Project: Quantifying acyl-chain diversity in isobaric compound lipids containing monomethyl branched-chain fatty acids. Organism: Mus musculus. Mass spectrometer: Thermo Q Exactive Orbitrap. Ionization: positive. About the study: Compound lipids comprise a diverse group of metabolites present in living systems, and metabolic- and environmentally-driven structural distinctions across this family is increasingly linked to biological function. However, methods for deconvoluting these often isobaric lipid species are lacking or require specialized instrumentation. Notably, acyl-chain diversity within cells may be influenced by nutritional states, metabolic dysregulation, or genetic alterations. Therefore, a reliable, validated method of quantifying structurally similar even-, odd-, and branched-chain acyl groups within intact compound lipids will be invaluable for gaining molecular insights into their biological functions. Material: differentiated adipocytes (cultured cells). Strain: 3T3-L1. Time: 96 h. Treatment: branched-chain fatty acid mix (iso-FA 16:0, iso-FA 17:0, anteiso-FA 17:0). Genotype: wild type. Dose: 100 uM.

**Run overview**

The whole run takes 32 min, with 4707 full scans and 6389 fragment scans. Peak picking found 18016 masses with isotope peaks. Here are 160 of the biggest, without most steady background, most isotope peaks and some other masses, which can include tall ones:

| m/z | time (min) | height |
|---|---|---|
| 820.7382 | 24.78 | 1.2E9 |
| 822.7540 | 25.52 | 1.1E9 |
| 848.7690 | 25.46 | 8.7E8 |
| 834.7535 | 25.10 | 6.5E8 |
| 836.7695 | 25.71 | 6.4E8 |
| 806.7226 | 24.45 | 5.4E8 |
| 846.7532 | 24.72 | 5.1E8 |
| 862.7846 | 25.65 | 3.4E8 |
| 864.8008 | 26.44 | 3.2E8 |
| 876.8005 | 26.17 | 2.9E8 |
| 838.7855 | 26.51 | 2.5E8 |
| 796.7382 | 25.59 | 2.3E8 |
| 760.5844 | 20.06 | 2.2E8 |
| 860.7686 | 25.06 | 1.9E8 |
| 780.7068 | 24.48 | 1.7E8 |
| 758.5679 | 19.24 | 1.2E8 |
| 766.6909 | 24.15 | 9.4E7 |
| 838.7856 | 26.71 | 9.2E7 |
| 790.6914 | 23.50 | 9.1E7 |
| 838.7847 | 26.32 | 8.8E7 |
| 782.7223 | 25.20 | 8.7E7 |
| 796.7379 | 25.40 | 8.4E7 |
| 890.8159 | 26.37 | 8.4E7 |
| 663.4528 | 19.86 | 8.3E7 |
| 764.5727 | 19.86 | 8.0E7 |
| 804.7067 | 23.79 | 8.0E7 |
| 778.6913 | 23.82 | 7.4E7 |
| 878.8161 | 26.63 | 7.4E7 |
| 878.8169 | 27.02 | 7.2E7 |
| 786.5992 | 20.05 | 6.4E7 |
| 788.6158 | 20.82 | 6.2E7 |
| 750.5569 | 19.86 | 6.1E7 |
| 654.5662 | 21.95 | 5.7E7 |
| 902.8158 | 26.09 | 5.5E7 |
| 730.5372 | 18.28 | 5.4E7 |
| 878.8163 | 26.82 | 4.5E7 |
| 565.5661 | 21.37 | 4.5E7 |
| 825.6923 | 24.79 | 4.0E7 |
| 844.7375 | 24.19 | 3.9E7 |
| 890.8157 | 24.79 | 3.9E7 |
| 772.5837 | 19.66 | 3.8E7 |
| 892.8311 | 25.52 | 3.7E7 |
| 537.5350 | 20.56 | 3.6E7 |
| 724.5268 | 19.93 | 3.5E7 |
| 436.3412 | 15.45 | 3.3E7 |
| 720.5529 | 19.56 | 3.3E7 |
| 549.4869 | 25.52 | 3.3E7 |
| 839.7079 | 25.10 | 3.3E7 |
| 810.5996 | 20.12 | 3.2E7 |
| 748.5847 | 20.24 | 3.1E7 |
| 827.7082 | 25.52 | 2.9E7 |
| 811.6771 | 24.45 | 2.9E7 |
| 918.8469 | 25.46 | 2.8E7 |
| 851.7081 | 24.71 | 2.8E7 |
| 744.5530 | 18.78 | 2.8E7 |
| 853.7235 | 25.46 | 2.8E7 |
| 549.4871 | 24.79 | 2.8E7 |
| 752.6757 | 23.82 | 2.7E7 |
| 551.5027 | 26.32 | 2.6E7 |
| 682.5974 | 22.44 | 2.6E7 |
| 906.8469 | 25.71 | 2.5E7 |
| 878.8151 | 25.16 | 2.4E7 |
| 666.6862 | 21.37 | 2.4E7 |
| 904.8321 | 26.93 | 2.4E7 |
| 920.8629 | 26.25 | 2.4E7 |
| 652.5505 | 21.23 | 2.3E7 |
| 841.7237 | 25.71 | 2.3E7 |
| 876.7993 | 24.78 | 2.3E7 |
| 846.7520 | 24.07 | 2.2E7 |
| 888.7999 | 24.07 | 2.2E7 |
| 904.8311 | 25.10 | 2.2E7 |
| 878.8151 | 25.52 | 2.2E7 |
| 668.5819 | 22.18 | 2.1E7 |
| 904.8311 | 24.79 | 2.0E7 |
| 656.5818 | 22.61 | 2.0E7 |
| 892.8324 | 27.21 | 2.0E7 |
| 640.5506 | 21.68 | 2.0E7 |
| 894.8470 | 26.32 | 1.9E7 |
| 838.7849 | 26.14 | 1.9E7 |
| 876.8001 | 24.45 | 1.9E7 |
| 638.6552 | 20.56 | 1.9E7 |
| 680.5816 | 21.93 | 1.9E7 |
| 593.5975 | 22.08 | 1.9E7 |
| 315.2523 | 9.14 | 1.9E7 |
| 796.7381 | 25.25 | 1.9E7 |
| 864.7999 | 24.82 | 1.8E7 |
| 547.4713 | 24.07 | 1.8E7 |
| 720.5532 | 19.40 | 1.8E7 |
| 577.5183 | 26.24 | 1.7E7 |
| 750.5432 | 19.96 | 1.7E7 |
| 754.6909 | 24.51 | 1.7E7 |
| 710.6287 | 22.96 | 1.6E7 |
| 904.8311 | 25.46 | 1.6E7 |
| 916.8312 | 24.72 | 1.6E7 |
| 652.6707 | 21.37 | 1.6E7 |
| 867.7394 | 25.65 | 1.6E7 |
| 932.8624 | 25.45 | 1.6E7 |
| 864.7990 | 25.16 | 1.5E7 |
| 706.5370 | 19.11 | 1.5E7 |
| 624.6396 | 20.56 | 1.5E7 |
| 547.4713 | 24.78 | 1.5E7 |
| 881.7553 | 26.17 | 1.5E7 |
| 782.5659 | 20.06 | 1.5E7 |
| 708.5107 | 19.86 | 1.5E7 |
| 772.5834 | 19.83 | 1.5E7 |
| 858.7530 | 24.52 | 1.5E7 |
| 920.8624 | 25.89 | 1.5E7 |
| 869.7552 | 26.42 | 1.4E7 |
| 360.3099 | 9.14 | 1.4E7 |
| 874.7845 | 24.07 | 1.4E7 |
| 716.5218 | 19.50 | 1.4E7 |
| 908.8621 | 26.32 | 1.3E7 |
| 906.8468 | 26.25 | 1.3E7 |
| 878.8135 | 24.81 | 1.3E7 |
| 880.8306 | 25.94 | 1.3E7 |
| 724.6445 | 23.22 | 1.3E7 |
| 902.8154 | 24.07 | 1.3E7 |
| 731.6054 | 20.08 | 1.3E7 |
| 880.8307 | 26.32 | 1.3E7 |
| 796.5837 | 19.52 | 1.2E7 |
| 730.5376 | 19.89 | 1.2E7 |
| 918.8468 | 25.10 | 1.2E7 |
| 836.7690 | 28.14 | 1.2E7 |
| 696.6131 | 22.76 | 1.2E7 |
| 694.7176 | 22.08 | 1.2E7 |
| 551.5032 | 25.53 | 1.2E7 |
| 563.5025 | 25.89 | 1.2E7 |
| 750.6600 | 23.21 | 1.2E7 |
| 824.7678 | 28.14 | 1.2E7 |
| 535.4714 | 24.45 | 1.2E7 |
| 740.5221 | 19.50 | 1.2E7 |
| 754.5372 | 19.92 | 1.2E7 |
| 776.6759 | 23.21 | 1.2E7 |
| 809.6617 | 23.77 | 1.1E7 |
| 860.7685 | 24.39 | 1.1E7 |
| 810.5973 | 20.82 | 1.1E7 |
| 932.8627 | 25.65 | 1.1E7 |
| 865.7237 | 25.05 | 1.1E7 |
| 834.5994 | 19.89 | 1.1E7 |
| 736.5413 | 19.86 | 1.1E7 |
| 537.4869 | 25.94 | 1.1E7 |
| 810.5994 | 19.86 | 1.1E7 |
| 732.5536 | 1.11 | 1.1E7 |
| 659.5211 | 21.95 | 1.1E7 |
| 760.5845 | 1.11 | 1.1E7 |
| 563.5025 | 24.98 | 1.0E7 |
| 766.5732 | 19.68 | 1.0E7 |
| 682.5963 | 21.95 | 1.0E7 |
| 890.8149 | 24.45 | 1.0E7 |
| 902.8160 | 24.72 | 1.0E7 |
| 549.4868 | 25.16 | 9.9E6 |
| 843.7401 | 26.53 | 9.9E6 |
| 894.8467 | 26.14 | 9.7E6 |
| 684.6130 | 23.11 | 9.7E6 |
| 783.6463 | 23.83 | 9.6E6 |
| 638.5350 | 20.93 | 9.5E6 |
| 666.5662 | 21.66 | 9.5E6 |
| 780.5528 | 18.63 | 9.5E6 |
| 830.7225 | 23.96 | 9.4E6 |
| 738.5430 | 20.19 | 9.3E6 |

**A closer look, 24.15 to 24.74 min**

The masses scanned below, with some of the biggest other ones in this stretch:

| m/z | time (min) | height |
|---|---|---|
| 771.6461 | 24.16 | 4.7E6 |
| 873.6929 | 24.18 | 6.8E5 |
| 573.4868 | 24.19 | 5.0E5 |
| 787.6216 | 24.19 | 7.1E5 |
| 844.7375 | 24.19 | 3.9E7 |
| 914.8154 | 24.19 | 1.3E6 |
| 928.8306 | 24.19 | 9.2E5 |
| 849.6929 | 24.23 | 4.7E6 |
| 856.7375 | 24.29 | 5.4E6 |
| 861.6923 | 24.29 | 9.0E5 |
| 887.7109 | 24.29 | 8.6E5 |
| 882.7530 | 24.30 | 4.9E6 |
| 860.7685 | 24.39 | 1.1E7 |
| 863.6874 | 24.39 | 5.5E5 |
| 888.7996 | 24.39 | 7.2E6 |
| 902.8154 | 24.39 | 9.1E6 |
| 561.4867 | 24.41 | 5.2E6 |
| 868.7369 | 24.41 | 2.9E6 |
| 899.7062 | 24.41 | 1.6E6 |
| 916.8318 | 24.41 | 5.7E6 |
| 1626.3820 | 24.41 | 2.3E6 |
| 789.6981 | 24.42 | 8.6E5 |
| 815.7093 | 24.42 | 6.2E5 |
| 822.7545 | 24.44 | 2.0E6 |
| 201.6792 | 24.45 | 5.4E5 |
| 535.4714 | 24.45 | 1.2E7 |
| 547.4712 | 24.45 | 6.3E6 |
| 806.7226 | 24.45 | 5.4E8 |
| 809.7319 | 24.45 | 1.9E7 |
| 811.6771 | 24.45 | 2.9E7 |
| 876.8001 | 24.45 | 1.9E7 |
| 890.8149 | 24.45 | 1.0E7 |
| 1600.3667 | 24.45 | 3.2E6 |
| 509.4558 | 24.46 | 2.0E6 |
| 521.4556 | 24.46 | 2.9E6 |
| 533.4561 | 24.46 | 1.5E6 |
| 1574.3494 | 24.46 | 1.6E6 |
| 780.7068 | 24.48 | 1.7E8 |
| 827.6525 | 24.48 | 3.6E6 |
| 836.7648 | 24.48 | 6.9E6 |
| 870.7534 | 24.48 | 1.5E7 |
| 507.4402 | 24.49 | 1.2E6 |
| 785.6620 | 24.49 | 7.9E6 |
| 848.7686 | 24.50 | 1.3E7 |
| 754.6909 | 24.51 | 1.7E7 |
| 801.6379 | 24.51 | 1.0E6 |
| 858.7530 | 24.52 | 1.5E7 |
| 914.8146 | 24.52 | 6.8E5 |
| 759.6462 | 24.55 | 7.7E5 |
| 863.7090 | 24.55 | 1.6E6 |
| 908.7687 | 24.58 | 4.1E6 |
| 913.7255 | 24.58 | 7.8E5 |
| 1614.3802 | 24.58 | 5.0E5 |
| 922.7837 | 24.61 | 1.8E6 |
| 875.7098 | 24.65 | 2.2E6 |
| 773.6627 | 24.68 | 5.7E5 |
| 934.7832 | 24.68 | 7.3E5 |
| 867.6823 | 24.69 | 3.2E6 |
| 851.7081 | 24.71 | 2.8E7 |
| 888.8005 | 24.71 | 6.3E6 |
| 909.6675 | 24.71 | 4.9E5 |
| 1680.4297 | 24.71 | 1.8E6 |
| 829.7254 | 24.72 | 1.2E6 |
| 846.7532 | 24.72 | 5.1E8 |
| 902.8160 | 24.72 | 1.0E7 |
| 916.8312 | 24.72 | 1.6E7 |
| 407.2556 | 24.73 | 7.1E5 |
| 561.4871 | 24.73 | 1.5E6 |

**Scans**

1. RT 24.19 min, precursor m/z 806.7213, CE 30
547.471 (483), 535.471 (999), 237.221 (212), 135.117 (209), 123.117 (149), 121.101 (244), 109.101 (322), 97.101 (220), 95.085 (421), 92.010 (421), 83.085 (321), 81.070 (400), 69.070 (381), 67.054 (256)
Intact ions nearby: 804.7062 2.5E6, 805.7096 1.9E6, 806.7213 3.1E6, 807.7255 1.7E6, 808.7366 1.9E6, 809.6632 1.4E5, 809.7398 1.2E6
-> The ion is C50H96NO6+. Confidence 1.00. Likely class: Glycerolipids.
Peaks:
- 67.054 C5H7+
- 69.070 C5H9+
- 81.070 C6H9+
- 83.085 C6H11+
- 95.085 C7H11+
- 97.101 C7H13+
- 109.101 C8H13+
- 121.101 C9H13+
- 123.117 C9H15+
- 135.117 C10H15+
- 237.221 C16H29O+
- 535.471 C34H63O4+
- 547.471 C35H63O4+

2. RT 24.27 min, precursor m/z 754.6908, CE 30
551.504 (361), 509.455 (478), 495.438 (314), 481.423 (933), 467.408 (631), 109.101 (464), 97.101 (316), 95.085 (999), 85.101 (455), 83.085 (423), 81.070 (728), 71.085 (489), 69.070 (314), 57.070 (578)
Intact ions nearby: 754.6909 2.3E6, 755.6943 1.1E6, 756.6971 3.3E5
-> [M+NH4]+ of TG 43:0, C46H88O6 (rule-based lipid annotation).
Peaks:
- 57.070 C4H9+
- 69.070 C5H9+
- 71.085 C5H11+
- 81.070 C6H9+
- 83.085 C6H11+
- 85.101 C6H13+
- 95.085 C7H11+
- 97.101 C7H13+
- 109.101 C8H13+
- 467.408 C29H55O4+
- 481.423 C30H57O4+
- 509.455 C32H61O4+

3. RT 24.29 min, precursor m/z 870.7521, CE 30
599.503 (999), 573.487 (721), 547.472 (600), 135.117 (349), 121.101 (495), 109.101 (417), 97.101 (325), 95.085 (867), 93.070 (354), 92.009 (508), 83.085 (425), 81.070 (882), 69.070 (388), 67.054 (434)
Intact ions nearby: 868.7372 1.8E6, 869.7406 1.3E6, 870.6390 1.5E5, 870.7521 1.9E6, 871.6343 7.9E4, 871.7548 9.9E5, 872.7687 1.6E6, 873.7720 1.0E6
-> C55H100NO6+; most likely C55H96O6 as [M+NH4]+. No structure assigned. Confidence 0.95. Likely class: Glycerolipids.
Peaks:
- 67.054 C5H7+
- 69.070 C5H9+
- 81.070 C6H9+
- 83.085 C6H11+
- 93.070 C7H9+
- 95.085 C7H11+
- 97.101 C7H13+
- 109.101 C8H13+
- 121.101 C9H13+
- 135.117 C10H15+
- 547.472 C35H63O4+
- 573.487 C37H65O4+
- 599.503 C39H67O4+

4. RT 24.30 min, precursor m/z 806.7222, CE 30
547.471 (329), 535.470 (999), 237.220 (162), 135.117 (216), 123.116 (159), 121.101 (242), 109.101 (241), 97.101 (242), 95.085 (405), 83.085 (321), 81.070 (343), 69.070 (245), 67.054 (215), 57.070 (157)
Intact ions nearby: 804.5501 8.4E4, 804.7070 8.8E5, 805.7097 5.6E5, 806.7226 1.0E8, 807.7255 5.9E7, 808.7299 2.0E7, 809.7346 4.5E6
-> Level 3: TG 47:2 | C50H92O6 | [M+NH4]+.
Peaks:
- 57.070 C4H9+
- 67.054 C5H7+
- 69.070 C5H9+
- 81.070 C6H9+
- 83.085 C6H11+
- 95.085 C7H11+
- 97.101 C7H13+
- 109.101 C8H13+
- 121.101 C9H13+
- 123.116 C9H15+
- 135.117 C10H15+
- 237.220 C16H29O+
- 535.470 C34H63O4+
- 547.471 C35H63O4+

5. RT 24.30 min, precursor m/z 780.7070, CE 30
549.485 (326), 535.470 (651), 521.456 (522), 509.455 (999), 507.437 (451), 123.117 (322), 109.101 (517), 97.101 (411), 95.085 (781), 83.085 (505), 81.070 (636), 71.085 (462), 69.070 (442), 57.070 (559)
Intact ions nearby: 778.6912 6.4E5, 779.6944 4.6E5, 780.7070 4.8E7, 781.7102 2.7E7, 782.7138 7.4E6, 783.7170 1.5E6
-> Lipid: TG 45:1 (C48H90O6, [M+NH4]+).
Peaks:
- 57.070 C4H9+
- 69.070 C5H9+
- 71.085 C5H11+
- 81.070 C6H9+
- 83.085 C6H11+
- 95.085 C7H11+
- 97.101 C7H13+
- 109.101 C8H13+
- 123.117 C9H15+
- 509.455 C32H61O4+
- 521.456 C33H61O4+
- 535.470 C34H63O4+
- 549.485 C35H65O4+

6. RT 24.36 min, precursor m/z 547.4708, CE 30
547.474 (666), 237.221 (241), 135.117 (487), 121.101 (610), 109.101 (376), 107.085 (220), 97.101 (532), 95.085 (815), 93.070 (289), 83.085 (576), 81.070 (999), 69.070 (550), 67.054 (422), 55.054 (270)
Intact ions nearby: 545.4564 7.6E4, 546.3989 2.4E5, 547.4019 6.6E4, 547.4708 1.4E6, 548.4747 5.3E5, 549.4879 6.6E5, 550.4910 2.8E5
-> Comes out with scan 4, which has this ion among its fragments, so it may be a piece formed before the scan. From this scan alone: The ion is C35H63O4+. Confidence 0.99. Likely class: Glycerolipids.
Peaks:
- 55.054 C4H7+
- 67.054 C5H7+
- 69.070 C5H9+
- 81.070 C6H9+
- 83.085 C6H11+
- 93.070 C7H9+
- 95.085 C7H11+
- 97.101 C7H13+
- 107.085 C8H11+
- 109.101 C8H13+
- 121.101 C9H13+
- 135.117 C10H15+
- 237.221 C16H29O+
- 547.474 precursor

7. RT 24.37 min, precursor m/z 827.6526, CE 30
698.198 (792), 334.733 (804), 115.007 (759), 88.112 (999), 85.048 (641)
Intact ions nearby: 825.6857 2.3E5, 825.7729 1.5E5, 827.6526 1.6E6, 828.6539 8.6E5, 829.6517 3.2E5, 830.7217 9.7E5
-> Appears at about the same time as scan 4, and the two masses fit one molecule, C50H92O6, as [M+NH4]+ there and [M+K]+ here. That would make the ion C50H92KO6+.

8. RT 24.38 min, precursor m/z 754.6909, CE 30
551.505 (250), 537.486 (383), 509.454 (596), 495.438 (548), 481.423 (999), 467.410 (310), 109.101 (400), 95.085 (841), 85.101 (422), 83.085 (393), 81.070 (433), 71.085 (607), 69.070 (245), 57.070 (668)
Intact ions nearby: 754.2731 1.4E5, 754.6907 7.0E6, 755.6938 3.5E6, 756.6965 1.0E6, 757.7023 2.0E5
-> Level 3: TG 43:0 | C46H88O6 | [M+NH4]+.
Peaks:
- 57.070 C4H9+
- 69.070 C5H9+
- 71.085 C5H11+
- 81.070 C6H9+
- 83.085 C6H11+
- 85.101 C6H13+
- 95.085 C7H11+
- 109.101 C8H13+
- 481.423 C30H57O4+
- 509.454 C32H61O4+
- 537.486 C34H65O4+

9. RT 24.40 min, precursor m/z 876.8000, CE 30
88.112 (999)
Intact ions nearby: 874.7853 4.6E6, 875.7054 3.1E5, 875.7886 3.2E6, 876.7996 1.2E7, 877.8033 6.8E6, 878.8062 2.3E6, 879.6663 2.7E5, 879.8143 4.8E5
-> Ion formula probably C55H106NO6+. Confidence 0.84.

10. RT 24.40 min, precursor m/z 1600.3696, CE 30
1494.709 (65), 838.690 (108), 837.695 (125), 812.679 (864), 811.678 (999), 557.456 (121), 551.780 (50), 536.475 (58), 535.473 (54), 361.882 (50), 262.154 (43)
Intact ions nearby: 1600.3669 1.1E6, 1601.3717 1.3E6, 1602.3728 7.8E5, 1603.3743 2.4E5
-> Elutes with scan 4, and the two masses fit one molecule, C50H92O6, as [M+NH4]+ there and [2M+Na]+ here. So this ion is probably C100H184NaO12+.

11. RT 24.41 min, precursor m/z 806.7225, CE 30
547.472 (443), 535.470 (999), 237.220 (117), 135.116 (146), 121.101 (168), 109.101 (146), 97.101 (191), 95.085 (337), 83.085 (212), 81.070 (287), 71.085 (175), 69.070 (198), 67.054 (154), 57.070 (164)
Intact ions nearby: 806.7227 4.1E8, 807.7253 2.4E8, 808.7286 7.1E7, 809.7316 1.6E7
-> Lipid: TG 47:2 (C50H92O6, [M+NH4]+).
Peaks:
- 57.070 C4H9+
- 67.054 C5H7+
- 69.070 C5H9+
- 71.085 C5H11+
- 81.070 C6H9+
- 83.085 C6H11+
- 95.085 C7H11+
- 97.101 C7H13+
- 109.101 C8H13+
- 121.101 C9H13+
- 135.116 C10H15+
- 535.470 C34H63O4+
- 547.472 C35H63O4+

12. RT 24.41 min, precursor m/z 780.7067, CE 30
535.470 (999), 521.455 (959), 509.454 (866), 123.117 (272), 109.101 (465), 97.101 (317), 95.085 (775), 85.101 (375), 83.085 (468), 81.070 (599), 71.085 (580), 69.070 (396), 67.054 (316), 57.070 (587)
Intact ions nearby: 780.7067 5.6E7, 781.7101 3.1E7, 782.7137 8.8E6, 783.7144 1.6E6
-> [M+NH4]+ of TG 45:1, C48H90O6 (rule-based lipid annotation).
Peaks:
- 57.070 C4H9+
- 67.054 C5H7+
- 69.070 C5H9+
- 71.085 C5H11+
- 81.070 C6H9+
- 83.085 C6H11+
- 85.101 C6H13+
- 95.085 C7H11+
- 97.101 C7H13+
- 109.101 C8H13+
- 123.117 C9H15+
- 509.454 C32H61O4+
- 521.455 C33H61O4+
- 535.470 C34H63O4+

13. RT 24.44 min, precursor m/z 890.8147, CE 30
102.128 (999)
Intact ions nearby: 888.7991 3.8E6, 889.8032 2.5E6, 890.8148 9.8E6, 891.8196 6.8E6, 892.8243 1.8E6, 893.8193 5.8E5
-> Ion formula probably C56H108NO6+. Confidence 0.87. Likely class: Glycerolipids.

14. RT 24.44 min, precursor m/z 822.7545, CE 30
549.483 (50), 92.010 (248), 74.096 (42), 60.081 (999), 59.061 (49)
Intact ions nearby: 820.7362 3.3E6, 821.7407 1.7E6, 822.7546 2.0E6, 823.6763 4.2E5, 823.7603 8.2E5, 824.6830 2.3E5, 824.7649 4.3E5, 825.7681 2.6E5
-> The ion is C51H100NO6+. Confidence 0.98.

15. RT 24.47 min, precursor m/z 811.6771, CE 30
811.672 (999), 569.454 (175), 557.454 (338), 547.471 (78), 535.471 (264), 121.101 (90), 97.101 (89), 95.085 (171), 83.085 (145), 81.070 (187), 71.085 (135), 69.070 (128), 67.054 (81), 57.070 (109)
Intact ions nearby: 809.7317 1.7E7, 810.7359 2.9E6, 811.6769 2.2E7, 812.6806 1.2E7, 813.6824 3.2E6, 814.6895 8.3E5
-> Elutes with scan 4, and the two masses fit one molecule, C50H92O6, as [M+NH4]+ there and [M+Na]+ here. So this ion is probably C50H92NaO6+.
Peaks:
- 57.070 C4H9+
- 67.054 C5H7+
- 69.070 C5H9+
- 71.085 C5H11+
- 81.070 C6H9+
- 83.085 C6H11+
- 95.085 C7H11+
- 97.101 C7H13+
- 121.101 C9H13+
- 535.471 C34H63O4+
- 547.471 C35H63O4+
- 569.454 C35H62NaO4+
- 811.672 precursor

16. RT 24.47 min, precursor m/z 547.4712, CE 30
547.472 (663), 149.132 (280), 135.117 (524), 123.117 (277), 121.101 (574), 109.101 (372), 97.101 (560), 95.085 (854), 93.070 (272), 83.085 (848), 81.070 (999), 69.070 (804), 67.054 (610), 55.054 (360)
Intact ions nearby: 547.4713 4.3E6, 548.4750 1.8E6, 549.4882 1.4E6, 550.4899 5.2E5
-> Elutes with scan 4, whose fragments include this mass, so it may be a piece formed before the scan. From this scan alone: The ion is C35H63O4+. Confidence 0.99. Likely class: Glycerolipids.
Peaks:
- 55.054 C4H7+
- 67.054 C5H7+
- 69.070 C5H9+
- 81.070 C6H9+
- 83.085 C6H11+
- 93.070 C7H9+
- 95.085 C7H11+
- 97.101 C7H13+
- 109.101 C8H13+
- 121.101 C9H13+
- 123.117 C9H15+
- 135.117 C10H15+
- 149.132 C11H17+
- 547.472 precursor

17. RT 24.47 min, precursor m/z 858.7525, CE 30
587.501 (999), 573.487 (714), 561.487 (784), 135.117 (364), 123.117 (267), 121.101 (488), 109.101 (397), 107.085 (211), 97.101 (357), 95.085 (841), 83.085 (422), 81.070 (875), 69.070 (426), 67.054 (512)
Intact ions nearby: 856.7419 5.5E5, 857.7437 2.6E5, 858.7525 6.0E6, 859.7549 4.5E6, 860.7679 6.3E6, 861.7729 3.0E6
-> Level 3: TG 51:4 | C54H96O6 | [M+NH4]+.
Peaks:
- 67.054 C5H7+
- 69.070 C5H9+
- 81.070 C6H9+
- 83.085 C6H11+
- 95.085 C7H11+
- 97.101 C7H13+
- 107.085 C8H11+
- 109.101 C8H13+
- 121.101 C9H13+
- 123.117 C9H15+
- 135.117 C10H15+
- 561.487 C36H65O4+
- 573.487 C37H65O4+
- 587.501 C38H67O4+

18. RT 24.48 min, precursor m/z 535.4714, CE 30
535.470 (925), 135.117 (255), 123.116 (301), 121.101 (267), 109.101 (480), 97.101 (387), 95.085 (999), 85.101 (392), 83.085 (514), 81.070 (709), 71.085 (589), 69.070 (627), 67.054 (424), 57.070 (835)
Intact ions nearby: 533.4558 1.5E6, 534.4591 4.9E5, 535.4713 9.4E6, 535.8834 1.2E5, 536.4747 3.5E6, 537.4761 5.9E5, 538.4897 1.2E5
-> Appears at about the same time as scan 4, whose fragments include this mass, so it may be a piece broken off in the ion source. Going by this scan only: The ion is C34H63O4+. Confidence 1.00. Likely class: Glycerolipids.
Peaks:
- 57.070 C4H9+
- 67.054 C5H7+
- 69.070 C5H9+
- 71.085 C5H11+
- 81.070 C6H9+
- 83.085 C6H11+
- 85.101 C6H13+
- 95.085 C7H11+
- 97.101 C7H13+
- 109.101 C8H13+
- 121.101 C9H13+
- 123.116 C9H15+
- 135.117 C10H15+
- 535.470 precursor

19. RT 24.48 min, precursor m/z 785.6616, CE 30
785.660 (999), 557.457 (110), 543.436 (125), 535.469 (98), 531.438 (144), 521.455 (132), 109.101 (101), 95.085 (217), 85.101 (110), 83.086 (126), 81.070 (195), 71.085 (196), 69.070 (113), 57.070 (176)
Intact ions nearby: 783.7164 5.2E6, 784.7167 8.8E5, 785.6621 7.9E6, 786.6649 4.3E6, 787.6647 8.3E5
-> Appears at about the same time as scan 5, and together they fit one molecule, C48H90O6, as [M+NH4]+ there and [M+Na]+ here. The ion is then C48H90NaO6+.
Peaks:
- 57.070 C4H9+
- 69.070 C5H9+
- 71.085 C5H11+
- 81.070 C6H9+
- 83.086 C6H11+
- 85.101 C6H13+
- 95.085 C7H11+
- 109.101 C8H13+
- 521.455 C33H61O4+
- 531.438 C32H60NaO4+
- 535.469 C32H64NaO4+
- 543.436 C33H60NaO4+
- 785.660 precursor

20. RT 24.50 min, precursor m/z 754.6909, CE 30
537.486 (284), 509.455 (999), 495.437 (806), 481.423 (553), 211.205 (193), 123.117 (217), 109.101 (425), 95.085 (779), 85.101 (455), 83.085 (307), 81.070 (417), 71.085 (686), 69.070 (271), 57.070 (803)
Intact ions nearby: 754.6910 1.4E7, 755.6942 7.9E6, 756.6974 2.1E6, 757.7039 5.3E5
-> triacylglycerol; TG 43:0; C46H88O6; [M+NH4]+.
Peaks:
- 57.070 C4H9+
- 69.070 C5H9+
- 71.085 C5H11+
- 81.070 C6H9+
- 83.085 C6H11+
- 85.101 C6H13+
- 95.085 C7H11+
- 109.101 C8H13+
- 123.117 C9H15+
- 211.205 C14H27O+
- 481.423 C30H57O4+
- 509.455 C32H61O4+
- 537.486 C34H65O4+

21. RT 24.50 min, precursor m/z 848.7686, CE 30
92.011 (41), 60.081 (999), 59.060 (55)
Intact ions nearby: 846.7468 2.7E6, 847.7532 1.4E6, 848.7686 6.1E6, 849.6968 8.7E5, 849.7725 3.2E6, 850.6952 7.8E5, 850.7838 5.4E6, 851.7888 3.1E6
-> Ion formula probably C53H102NO6+. Confidence 0.84.

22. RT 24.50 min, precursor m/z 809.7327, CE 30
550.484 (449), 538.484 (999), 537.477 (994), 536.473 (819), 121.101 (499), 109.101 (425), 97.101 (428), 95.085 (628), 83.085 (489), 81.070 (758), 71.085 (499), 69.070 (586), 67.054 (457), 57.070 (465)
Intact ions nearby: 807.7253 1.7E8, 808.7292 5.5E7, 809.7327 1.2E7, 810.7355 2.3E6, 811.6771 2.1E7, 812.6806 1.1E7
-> The ion is C49H97N2O6+. This ion alone may not settle the call.

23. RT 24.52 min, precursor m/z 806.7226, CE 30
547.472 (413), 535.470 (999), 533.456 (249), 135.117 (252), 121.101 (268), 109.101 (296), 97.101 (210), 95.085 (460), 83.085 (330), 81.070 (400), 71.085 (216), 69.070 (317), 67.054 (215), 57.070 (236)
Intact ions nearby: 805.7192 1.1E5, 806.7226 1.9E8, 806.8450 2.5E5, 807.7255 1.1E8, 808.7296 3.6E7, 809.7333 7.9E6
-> [M+NH4]+ of TG 47:2, C50H92O6 (rule-based lipid annotation).
Peaks:
- 57.070 C4H9+
- 67.054 C5H7+
- 69.070 C5H9+
- 71.085 C5H11+
- 81.070 C6H9+
- 83.085 C6H11+
- 95.085 C7H11+
- 97.101 C7H13+
- 109.101 C8H13+
- 121.101 C9H13+
- 135.117 C10H15+
- 533.456 C34H61O4+
- 535.470 C34H63O4+
- 547.472 C35H63O4+

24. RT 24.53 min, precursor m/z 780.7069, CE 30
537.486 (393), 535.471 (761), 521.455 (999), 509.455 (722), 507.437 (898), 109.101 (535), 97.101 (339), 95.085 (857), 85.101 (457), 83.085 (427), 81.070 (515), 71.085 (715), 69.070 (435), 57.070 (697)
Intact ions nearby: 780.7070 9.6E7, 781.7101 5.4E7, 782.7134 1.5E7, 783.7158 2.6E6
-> Lipid: TG 45:1 (C48H90O6, [M+NH4]+).
Peaks:
- 57.070 C4H9+
- 69.070 C5H9+
- 71.085 C5H11+
- 81.070 C6H9+
- 83.085 C6H11+
- 85.101 C6H13+
- 95.085 C7H11+
- 97.101 C7H13+
- 109.101 C8H13+
- 509.455 C32H61O4+
- 521.455 C33H61O4+
- 535.471 C34H63O4+
- 537.486 C34H65O4+

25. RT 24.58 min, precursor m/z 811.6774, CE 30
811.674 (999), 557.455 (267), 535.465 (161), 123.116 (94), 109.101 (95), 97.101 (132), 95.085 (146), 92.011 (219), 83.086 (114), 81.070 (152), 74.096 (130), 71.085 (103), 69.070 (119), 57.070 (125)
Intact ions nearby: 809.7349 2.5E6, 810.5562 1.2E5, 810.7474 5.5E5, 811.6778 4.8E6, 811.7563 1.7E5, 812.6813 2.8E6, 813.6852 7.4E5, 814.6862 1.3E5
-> This mass peaks at the same time as that of scan 4, and the two masses fit one molecule, C50H92O6, as [M+NH4]+ there and [M+Na]+ here. The ion is then C50H92NaO6+.
Peaks:
- 57.070 C4H9+
- 69.070 C5H9+
- 71.085 C5H11+
- 81.070 C6H9+
- 83.086 C6H11+
- 95.085 C7H11+
- 97.101 C7H13+
- 109.101 C8H13+
- 123.116 C9H15+
- 557.455 C36H61O4+
- 811.674 precursor

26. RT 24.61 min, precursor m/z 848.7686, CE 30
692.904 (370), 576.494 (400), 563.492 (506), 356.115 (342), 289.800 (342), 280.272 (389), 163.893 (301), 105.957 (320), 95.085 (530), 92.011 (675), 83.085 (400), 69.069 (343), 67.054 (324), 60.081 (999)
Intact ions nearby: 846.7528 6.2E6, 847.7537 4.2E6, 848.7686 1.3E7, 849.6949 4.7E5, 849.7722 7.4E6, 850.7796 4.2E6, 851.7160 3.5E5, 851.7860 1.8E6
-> The ion is C53H102NO6+. Confidence 0.95.
Peaks:
- 67.054 C5H7+
- 69.069 C5H9+
- 83.085 C6H11+
- 95.085 C7H11+

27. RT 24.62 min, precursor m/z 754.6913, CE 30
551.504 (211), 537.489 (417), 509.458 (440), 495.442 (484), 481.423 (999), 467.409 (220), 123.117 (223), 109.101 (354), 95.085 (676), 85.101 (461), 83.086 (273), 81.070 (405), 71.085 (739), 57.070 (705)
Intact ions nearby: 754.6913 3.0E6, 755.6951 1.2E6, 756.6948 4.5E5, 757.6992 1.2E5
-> triacylglycerol; TG 43:0; C46H88O6; [M+NH4]+.
Peaks:
- 57.070 C4H9+
- 71.085 C5H11+
- 81.070 C6H9+
- 83.086 C6H11+
- 85.101 C6H13+
- 95.085 C7H11+
- 109.101 C8H13+
- 123.117 C9H15+
- 467.409 C29H55O4+
- 481.423 C30H57O4+
- 551.504 C35H67O4+

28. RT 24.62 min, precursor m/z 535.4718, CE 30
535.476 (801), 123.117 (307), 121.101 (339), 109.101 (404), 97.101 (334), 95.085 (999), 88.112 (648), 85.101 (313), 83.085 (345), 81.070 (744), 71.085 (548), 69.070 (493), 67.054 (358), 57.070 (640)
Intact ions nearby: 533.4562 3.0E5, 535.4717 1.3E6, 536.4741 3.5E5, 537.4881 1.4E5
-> This mass peaks at the same time as that of scan 4, whose fragments include this mass, so it may be a piece formed before the scan. From this scan alone: By mass alone: 123.117 C9H15+, 121.101 C9H13+, 109.101 C8H13+, 97.101 C7H13+, 95.085 C7H11+, 88.112 C5H14N+, 85.101 C6H13+, 83.085 C6H11+, 81.070 C6H9+, 71.085 C5H11+, 69.070 C5H9+, 67.054 C5H7+, 57.070 C4H9+. Formula: undetermined. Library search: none.

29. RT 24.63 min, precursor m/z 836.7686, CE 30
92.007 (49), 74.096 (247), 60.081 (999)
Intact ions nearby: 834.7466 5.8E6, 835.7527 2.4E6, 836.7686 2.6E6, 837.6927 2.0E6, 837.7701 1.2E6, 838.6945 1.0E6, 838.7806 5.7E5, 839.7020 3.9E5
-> By mass alone: 74.096 C4H12N+, 60.081 C3H10N+. Formula: undetermined. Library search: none.

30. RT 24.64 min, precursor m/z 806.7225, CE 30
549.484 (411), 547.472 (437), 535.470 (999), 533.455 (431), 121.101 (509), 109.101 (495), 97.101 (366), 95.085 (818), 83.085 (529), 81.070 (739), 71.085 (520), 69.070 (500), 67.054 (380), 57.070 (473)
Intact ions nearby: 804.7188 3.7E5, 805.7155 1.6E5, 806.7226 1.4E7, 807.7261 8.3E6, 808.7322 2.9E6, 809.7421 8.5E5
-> Lipid: TG 47:2 (C50H92O6, [M+NH4]+). Sum composition; the individual chains are not resolved.
Peaks:
- 57.070 C4H9+
- 67.054 C5H7+
- 69.070 C5H9+
- 71.085 C5H11+
- 81.070 C6H9+
- 83.085 C6H11+
- 95.085 C7H11+
- 97.101 C7H13+
- 109.101 C8H13+
- 121.101 C9H13+
- 533.455 C34H61O4+
- 535.470 C34H63O4+
- 547.472 C35H63O4+

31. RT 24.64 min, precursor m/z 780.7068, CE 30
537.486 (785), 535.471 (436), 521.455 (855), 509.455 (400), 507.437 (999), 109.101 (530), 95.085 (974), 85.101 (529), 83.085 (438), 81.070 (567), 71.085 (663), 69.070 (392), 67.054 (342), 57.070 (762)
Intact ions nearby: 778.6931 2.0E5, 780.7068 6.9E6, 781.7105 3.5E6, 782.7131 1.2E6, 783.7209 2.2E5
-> The ion is C48H94NO6+. Confidence 1.00. Likely class: Glycerolipids.
Peaks:
- 57.070 C4H9+
- 67.054 C5H7+
- 69.070 C5H9+
- 71.085 C5H11+
- 81.070 C6H9+
- 83.085 C6H11+
- 85.101 C6H13+
- 95.085 C7H11+
- 109.101 C8H13+
- 509.455 C32H61O4+
- 521.455 C33H61O4+
- 535.471 C34H63O4+
- 537.486 C34H65O4+

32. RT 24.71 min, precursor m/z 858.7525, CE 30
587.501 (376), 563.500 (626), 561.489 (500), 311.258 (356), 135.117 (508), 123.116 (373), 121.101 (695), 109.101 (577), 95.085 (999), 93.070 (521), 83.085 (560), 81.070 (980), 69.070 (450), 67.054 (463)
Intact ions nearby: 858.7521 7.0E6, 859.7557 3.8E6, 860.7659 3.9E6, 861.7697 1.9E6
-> Level 3: TG 51:4 | C54H96O6 | [M+NH4]+.
Peaks:
- 67.054 C5H7+
- 69.070 C5H9+
- 81.070 C6H9+
- 83.085 C6H11+
- 93.070 C7H9+
- 95.085 C7H11+
- 109.101 C8H13+
- 121.101 C9H13+
- 123.116 C9H15+
- 135.117 C10H15+
- 311.258 C19H35O3+
- 587.501 C38H67O4+

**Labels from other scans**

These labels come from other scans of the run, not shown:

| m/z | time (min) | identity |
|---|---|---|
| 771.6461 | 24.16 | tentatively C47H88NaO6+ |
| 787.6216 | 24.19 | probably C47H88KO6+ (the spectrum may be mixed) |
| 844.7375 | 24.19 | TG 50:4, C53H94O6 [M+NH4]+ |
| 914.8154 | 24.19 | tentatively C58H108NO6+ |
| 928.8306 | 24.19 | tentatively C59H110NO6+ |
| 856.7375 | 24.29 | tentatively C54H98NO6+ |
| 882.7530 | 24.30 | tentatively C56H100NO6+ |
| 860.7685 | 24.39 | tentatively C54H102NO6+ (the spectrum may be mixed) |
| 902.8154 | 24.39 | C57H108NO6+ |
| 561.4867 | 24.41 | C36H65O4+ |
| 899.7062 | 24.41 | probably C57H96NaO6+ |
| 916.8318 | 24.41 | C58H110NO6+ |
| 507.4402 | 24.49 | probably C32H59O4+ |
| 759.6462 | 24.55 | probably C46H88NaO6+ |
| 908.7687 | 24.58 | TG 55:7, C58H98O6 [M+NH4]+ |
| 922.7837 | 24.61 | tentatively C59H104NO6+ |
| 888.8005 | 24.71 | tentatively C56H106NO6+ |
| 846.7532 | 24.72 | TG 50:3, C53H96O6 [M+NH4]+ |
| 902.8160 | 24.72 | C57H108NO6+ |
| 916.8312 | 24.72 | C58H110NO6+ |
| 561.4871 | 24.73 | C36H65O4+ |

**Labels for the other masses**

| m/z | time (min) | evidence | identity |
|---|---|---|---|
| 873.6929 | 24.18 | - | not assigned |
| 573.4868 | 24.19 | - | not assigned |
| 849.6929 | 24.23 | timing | probably [M+Na]+ of the molecule that gives 844.7375 (TG 50:4) |
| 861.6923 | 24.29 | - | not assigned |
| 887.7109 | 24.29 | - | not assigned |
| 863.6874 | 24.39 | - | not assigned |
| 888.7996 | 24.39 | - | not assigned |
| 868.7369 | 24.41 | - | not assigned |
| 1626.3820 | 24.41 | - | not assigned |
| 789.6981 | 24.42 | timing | probably [M+H]+ of the molecule that gives 806.7226 (TG 47:2) |
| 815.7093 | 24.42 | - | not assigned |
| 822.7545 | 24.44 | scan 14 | C51H100NO6+ |
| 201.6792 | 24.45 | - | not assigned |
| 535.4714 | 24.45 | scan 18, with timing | C34H63O4+, probably an in-source fragment of the molecule that gives 806.7226 (TG 47:2) |
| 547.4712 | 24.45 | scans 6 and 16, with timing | C35H63O4+, probably an in-source fragment of the molecule that gives 806.7226 (TG 47:2) |
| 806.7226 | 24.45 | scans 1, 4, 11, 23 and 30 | TG 47:2, C50H92O6 [M+NH4]+ |
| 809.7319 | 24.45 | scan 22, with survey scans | probably an isotope peak of 806.7226, and not the ion that its scan alone suggests |
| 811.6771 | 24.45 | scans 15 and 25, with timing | probably [M+Na]+ of the molecule that gives 806.7226 (TG 47:2) |
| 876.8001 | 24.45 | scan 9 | tentatively C55H106NO6+ |
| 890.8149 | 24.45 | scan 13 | tentatively C56H108NO6+ |
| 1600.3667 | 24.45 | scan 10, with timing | probably [2M+Na]+ of the molecule that gives 806.7226 (TG 47:2) |
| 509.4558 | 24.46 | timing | probably an in-source fragment of the molecule that gives 780.7068 (TG 45:1) |
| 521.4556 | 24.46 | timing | probably an in-source fragment of the molecule that gives 780.7068 (TG 45:1) |
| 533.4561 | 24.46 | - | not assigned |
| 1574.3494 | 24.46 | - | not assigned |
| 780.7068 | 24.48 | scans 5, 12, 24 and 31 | TG 45:1, C48H90O6 [M+NH4]+ |
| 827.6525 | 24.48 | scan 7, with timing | probably [M+K]+ of the molecule that gives 806.7226 (TG 47:2) |
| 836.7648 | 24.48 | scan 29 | not assigned |
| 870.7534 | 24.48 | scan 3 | probably C55H96O6 [M+NH4]+ |
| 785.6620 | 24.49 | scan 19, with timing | probably [M+Na]+ of the molecule that gives 780.7068 (TG 45:1) |
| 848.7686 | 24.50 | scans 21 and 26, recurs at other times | tentatively C53H102NO6+ (perhaps background, or a peak's tail) |
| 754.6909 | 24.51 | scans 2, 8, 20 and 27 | TG 43:0, C46H88O6 [M+NH4]+ |
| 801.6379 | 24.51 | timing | probably [M+K]+ of the molecule that gives 780.7068 (TG 45:1) |
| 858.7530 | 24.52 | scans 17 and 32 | TG 51:4, C54H96O6 [M+NH4]+ |
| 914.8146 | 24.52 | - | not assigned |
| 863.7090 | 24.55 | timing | probably [M+Na]+ of the molecule that gives 858.7530 (TG 51:4) |
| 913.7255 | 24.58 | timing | probably [M+Na]+ of the molecule that gives 908.7687 (TG 55:7) |
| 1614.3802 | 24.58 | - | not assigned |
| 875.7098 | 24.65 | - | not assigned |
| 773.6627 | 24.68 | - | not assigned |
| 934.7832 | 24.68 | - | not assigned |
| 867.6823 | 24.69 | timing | probably [M+K]+ of the molecule that gives 846.7532 (TG 50:3) |
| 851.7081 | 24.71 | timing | probably [M+Na]+ of the molecule that gives 846.7532 (TG 50:3) |
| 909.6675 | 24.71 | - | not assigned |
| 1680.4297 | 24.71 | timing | probably [2M+Na]+ of the molecule that gives 846.7532 (TG 50:3) |
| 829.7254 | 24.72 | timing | probably [M+H]+ of the molecule that gives 846.7532 (TG 50:3) |
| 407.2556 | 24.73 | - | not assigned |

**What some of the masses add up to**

- At 24.19 min, 2 masses probably come from one molecule, TG 50:4 (C53H94O6): 844.7375 [M+NH4]+ and 849.6929 [M+Na]+.
- At 24.45 min, 7 masses probably come from one molecule, TG 47:2 (C50H92O6): 806.7226 [M+NH4]+, 789.6981 [M+H]+, 811.6771 [M+Na]+, 827.6525 [M+K]+, 1600.3667 [2M+Na]+, 535.4714 fragment and 547.4712 fragment.
- At 24.48 min, 5 masses probably come from one molecule, TG 45:1 (C48H90O6): 780.7068 [M+NH4]+, 785.6620 [M+Na]+, 801.6379 [M+K]+, 509.4558 fragment and 521.4556 fragment.
- At 24.52 min, 2 masses probably come from one molecule, TG 51:4 (C54H96O6): 858.7530 [M+NH4]+ and 863.7090 [M+Na]+.
- At 24.58 min, 2 masses probably come from one molecule, TG 55:7 (C58H98O6): 908.7687 [M+NH4]+ and 913.7255 [M+Na]+.
- At 24.72 min, 5 masses probably come from one molecule, TG 50:3 (C53H96O6): 846.7532 [M+NH4]+, 829.7254 [M+H]+, 851.7081 [M+Na]+, 867.6823 [M+K]+ and 1680.4297 [2M+Na]+.